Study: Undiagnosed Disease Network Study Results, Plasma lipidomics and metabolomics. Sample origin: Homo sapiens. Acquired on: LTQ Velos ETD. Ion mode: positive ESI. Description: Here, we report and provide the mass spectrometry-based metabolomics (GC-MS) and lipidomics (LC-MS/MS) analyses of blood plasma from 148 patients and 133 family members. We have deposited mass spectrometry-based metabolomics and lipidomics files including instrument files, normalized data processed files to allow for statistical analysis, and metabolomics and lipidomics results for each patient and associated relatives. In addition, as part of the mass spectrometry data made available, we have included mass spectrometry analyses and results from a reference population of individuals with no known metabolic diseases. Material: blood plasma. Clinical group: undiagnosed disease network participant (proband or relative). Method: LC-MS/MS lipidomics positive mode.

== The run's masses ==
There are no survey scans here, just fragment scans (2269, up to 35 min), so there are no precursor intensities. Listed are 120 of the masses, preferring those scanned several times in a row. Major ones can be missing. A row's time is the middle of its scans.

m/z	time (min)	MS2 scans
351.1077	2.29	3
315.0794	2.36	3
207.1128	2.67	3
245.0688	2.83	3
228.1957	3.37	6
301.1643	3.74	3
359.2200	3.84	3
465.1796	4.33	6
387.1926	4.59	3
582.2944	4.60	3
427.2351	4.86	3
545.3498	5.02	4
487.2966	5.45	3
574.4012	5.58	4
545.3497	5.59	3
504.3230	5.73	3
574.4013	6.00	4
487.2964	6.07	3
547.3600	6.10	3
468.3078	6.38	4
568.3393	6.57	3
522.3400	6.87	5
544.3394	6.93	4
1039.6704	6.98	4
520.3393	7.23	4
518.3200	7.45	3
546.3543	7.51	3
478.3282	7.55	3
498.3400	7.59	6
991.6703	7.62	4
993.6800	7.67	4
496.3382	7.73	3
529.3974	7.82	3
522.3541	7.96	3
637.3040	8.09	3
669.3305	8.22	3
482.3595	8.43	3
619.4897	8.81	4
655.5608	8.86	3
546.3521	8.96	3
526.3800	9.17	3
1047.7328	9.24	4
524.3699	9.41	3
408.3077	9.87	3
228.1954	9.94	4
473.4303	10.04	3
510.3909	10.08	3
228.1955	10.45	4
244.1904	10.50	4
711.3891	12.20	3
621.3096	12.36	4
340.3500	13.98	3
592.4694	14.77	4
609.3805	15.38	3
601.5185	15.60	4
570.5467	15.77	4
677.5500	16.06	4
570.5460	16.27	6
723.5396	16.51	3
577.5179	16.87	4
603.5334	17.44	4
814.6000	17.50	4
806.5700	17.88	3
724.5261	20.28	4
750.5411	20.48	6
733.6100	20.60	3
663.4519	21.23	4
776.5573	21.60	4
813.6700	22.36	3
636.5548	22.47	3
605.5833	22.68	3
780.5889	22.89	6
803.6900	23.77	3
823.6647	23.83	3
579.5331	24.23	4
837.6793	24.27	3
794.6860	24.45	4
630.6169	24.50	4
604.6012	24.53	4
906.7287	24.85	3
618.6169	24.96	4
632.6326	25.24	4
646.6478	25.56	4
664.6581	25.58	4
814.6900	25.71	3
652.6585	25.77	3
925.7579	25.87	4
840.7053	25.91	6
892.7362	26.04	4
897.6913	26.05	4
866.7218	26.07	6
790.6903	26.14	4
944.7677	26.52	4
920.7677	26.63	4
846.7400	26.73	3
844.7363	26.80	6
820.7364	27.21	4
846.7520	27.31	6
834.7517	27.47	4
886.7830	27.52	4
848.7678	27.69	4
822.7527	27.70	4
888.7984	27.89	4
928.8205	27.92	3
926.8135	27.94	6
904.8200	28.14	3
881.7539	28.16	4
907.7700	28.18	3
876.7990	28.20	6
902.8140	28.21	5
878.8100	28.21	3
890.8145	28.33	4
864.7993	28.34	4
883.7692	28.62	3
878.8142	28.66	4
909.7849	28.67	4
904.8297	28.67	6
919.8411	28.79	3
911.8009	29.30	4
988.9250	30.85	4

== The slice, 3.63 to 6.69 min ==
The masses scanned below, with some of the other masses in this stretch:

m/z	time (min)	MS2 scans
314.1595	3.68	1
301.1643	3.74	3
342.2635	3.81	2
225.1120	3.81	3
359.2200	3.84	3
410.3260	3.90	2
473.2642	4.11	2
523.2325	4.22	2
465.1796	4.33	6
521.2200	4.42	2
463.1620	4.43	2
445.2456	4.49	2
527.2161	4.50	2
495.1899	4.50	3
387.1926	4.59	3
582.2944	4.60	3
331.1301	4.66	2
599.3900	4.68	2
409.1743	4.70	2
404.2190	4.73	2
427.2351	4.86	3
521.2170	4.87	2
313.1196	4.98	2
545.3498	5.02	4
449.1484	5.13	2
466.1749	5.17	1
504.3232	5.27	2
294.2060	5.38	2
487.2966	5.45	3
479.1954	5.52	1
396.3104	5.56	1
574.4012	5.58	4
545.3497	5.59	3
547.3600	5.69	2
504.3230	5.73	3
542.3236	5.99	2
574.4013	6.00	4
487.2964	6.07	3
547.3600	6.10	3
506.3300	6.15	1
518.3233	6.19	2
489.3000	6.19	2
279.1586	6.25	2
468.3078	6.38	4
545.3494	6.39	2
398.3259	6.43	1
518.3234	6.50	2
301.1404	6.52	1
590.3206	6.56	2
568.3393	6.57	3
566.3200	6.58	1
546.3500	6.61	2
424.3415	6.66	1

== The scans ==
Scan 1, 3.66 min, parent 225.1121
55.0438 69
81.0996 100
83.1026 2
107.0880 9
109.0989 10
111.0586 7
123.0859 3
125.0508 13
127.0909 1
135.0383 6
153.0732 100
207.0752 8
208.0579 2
Ion formula probably C12H17O4+. A better scan would help confirm this. Much of the strong signal is not assigned to this ion.

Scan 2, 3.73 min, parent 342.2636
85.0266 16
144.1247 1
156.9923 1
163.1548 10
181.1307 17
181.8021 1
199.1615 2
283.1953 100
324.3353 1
Ion formula probably C19H36NO4+. A better scan would help confirm this. Much of the strong signal is not assigned to this ion.

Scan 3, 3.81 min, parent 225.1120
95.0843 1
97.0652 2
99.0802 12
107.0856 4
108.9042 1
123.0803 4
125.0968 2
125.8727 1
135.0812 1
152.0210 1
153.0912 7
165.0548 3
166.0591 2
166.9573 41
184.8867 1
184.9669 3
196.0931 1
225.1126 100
Ion formula C12H17O4+; adduct and structure open. A better scan would help confirm this.

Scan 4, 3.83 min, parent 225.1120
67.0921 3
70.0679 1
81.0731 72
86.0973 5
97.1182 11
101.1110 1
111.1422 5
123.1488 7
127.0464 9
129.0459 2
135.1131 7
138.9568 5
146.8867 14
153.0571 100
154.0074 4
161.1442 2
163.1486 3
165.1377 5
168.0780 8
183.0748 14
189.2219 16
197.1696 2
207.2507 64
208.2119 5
Ion formula C12H17O4+; adduct and structure open. A better scan would help confirm this. Much of the strong signal is not assigned to this ion.

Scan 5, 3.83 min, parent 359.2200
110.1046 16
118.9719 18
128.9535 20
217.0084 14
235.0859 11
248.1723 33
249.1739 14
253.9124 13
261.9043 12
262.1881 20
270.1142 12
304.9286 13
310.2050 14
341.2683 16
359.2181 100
Ion formula probably C22H31O4+. A better scan would help confirm this.

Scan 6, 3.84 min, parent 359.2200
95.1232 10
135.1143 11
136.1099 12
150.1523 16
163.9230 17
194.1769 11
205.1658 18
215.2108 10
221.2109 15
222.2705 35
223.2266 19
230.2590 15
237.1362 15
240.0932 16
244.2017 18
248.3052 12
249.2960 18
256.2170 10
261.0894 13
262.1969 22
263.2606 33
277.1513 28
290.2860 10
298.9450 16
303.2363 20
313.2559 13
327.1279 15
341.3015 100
Ion formula probably C22H31O4+. A better scan would help confirm this. Much of the strong signal is not assigned to this ion.

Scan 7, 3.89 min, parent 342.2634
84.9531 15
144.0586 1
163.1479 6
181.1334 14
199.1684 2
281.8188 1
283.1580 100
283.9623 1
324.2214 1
Ion formula probably C19H36NO4+. A better scan would help confirm this. Much of the strong signal is not assigned to this ion.

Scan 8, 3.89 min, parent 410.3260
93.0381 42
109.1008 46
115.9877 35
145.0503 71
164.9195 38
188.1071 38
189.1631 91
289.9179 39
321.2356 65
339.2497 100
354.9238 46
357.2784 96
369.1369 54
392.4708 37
Ion formula probably C24H44NO4+.

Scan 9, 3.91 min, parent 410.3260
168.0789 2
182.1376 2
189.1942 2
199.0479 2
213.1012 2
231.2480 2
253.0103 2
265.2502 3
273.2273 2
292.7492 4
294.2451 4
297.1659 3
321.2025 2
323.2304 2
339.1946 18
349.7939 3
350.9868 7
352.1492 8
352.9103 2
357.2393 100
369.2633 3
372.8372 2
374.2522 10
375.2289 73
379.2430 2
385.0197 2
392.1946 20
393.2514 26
Ion formula probably C24H44NO4+. A better scan would help confirm this. Much of the strong signal is not assigned to this ion.

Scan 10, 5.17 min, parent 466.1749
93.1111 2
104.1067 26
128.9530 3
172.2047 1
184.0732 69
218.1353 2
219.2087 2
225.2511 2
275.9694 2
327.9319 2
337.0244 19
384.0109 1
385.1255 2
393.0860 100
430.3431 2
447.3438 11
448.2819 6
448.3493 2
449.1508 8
Tentative formulas, best first: C28H24N3O4+ 0.81. Top candidate: [M+H]+ of C28H23N3O4. Under C28H24N3O4+: assigned product ions: 449.1508 C28H21N2O4+, 393.0860 C24H13N2O4+.

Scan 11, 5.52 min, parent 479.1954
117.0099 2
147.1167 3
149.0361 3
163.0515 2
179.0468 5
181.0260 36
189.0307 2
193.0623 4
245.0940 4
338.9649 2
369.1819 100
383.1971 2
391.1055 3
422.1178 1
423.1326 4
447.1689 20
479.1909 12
Losses from the precursor: CH4O to 447.1689. Tentative formulas, best first: C21H37O8P2+ 0.12.

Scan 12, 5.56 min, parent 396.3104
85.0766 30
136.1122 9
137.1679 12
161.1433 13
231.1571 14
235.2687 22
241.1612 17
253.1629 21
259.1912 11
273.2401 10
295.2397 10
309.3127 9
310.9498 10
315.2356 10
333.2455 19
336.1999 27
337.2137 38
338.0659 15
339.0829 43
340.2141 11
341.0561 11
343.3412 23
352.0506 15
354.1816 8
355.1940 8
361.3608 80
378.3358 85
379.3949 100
Ion formula probably C23H42NO4+. A better scan would help confirm this. Much of the strong signal is not assigned to this ion.

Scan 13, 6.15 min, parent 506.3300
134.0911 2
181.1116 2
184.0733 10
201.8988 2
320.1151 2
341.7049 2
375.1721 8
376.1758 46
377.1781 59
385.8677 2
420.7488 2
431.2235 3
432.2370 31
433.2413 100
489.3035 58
Losses from the precursor: NH3 to 489.3035. Tentative formulas, best first: C29H48NO4S+ 0.08.

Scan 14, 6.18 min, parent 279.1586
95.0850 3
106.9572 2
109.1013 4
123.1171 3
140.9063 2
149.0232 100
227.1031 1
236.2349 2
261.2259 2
[M+H]+ of C16H22O4; a weak lead is Dibutyl phthalate, CCCCOC(=O)c1ccccc1C(=O)OCCCC or something close to it.
Annotated peaks: 149.0232 C8H5O3+

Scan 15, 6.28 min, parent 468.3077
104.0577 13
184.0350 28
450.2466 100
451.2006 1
Ion formula C22H47NO7P+; adduct and structure open. A better scan would help confirm this. Much of the strong signal is not assigned to this ion.

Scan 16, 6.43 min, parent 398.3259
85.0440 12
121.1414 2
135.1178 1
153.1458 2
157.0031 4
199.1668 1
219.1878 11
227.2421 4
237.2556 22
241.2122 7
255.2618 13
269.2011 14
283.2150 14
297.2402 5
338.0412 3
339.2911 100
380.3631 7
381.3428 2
Ion formula probably C23H44NO4+. A better scan would help confirm this.

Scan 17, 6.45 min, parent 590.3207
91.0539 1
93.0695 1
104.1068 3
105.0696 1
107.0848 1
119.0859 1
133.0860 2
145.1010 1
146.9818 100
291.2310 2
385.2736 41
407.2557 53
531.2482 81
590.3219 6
Likely the lipid LPC 22:6 (C30H50NO7P, [M+Na]+).
Annotated peaks: 590.3219 precursor; 531.2482 C27H41NaO7P+ loss of C3H9N; 385.2736 C25H37O3+; 146.9818 C2H5NaO4P+

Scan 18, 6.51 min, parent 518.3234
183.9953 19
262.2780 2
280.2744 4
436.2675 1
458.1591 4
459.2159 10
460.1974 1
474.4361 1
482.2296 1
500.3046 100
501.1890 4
Ion formula C26H49NO7P+; adduct and structure open. A better scan would help confirm this. Much of the strong signal is not assigned to this ion.

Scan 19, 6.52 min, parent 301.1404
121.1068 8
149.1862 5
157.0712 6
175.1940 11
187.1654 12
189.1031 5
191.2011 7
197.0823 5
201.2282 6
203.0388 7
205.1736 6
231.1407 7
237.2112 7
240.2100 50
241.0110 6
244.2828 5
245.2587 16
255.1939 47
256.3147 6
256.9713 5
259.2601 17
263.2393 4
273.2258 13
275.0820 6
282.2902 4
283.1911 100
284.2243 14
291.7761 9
Ion formula C16H22NaO4+; adduct and structure open. Another ion of the same compound would help confirm this. Much of the strong signal is not assigned to this ion.

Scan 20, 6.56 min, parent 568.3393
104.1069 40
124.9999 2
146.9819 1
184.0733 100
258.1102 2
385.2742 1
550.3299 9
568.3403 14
Appears at about the same time as scan 17, and together they fit one molecule, C30H50NO7P, as [M+Na]+ there and [M+H]+ here. Level 3: LPC 22:6 | C30H50NO7P | [M+H]+. The chain is known only by its carbons and double bonds.
Annotated peaks: 568.3403 precursor; 550.3299 C30H49NO6P+ loss of H2O; 184.0733 C5H15NO4P+; 104.1069 C5H14NO+

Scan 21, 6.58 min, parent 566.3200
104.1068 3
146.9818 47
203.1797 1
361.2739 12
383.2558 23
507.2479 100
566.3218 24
Likely the lipid LPC 20:4 (C28H50NO7P, [M+Na]+).
Annotated peaks: 566.3218 precursor; 507.2479 C25H41NaO7P+ loss of C3H9N; 361.2739 C23H37O3+; 146.9818 C2H5NaO4P+

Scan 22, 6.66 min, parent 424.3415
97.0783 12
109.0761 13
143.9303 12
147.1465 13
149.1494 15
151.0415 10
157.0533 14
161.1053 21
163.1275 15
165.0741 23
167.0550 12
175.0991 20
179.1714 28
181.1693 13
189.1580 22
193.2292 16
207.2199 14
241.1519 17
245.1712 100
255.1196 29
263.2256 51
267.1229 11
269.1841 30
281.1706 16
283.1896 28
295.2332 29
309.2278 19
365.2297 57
Ion formula probably C25H46NO4+.

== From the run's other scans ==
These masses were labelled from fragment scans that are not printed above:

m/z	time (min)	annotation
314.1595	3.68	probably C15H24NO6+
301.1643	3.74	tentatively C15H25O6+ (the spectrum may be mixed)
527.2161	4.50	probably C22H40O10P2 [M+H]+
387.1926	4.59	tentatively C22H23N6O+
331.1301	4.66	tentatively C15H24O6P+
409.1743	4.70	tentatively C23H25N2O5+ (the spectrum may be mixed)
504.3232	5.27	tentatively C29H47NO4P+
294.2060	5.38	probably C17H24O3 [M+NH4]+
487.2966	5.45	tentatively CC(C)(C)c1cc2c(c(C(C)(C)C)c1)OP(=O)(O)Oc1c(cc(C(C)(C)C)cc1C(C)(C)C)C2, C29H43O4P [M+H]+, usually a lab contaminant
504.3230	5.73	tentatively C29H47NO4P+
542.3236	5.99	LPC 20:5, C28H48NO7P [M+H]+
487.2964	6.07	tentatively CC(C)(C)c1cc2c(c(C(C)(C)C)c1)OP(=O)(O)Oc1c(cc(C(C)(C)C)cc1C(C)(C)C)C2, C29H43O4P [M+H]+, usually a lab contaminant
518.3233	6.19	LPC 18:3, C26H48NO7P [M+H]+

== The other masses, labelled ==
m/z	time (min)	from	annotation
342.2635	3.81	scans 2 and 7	tentatively C19H36NO4+ (the spectrum may be mixed)
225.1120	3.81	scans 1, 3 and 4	tentatively C12H17O4+ (the spectrum may be mixed)
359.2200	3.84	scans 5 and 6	tentatively C22H31O4+
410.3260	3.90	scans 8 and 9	tentatively C24H44NO4+
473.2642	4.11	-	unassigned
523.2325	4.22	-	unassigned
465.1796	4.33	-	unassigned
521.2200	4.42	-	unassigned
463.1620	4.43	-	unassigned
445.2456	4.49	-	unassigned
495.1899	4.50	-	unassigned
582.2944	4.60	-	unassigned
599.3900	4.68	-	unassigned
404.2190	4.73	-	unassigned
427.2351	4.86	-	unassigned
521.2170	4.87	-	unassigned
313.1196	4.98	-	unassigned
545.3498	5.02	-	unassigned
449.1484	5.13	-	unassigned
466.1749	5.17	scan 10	unassigned
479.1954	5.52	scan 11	unassigned
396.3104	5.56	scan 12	tentatively C23H42NO4+ (the spectrum may be mixed)
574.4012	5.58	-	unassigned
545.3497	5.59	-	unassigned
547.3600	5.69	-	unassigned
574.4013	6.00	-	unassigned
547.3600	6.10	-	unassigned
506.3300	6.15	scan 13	unassigned
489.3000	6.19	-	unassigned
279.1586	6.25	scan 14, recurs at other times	tentatively Dibutyl phthalate or an isomer, C16H22O4 [M+H]+, usually a lab contaminant (perhaps background, or a peak's tail)
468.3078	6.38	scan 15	probably C22H47NO7P+ (the spectrum may be mixed)
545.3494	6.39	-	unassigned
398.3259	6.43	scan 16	tentatively C23H44NO4+
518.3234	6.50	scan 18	probably C26H49NO7P+ (the spectrum may be mixed)
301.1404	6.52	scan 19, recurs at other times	probably C16H22NaO4+ (the spectrum may be mixed) (perhaps background, or a peak's tail)
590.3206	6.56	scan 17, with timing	probably [M+Na]+ of the molecule that gives 568.3393 (LPC 22:6)
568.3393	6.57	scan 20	LPC 22:6, C30H50NO7P [M+H]+
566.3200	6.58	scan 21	likely LPC 20:4, C28H50NO7P [M+Na]+
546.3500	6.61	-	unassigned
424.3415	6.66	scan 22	tentatively C25H46NO4+

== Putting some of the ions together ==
- At 6.57 min, 2 masses probably come from one molecule, LPC 22:6 (C30H50NO7P): 568.3393 [M+H]+ and 590.3206 [M+Na]+.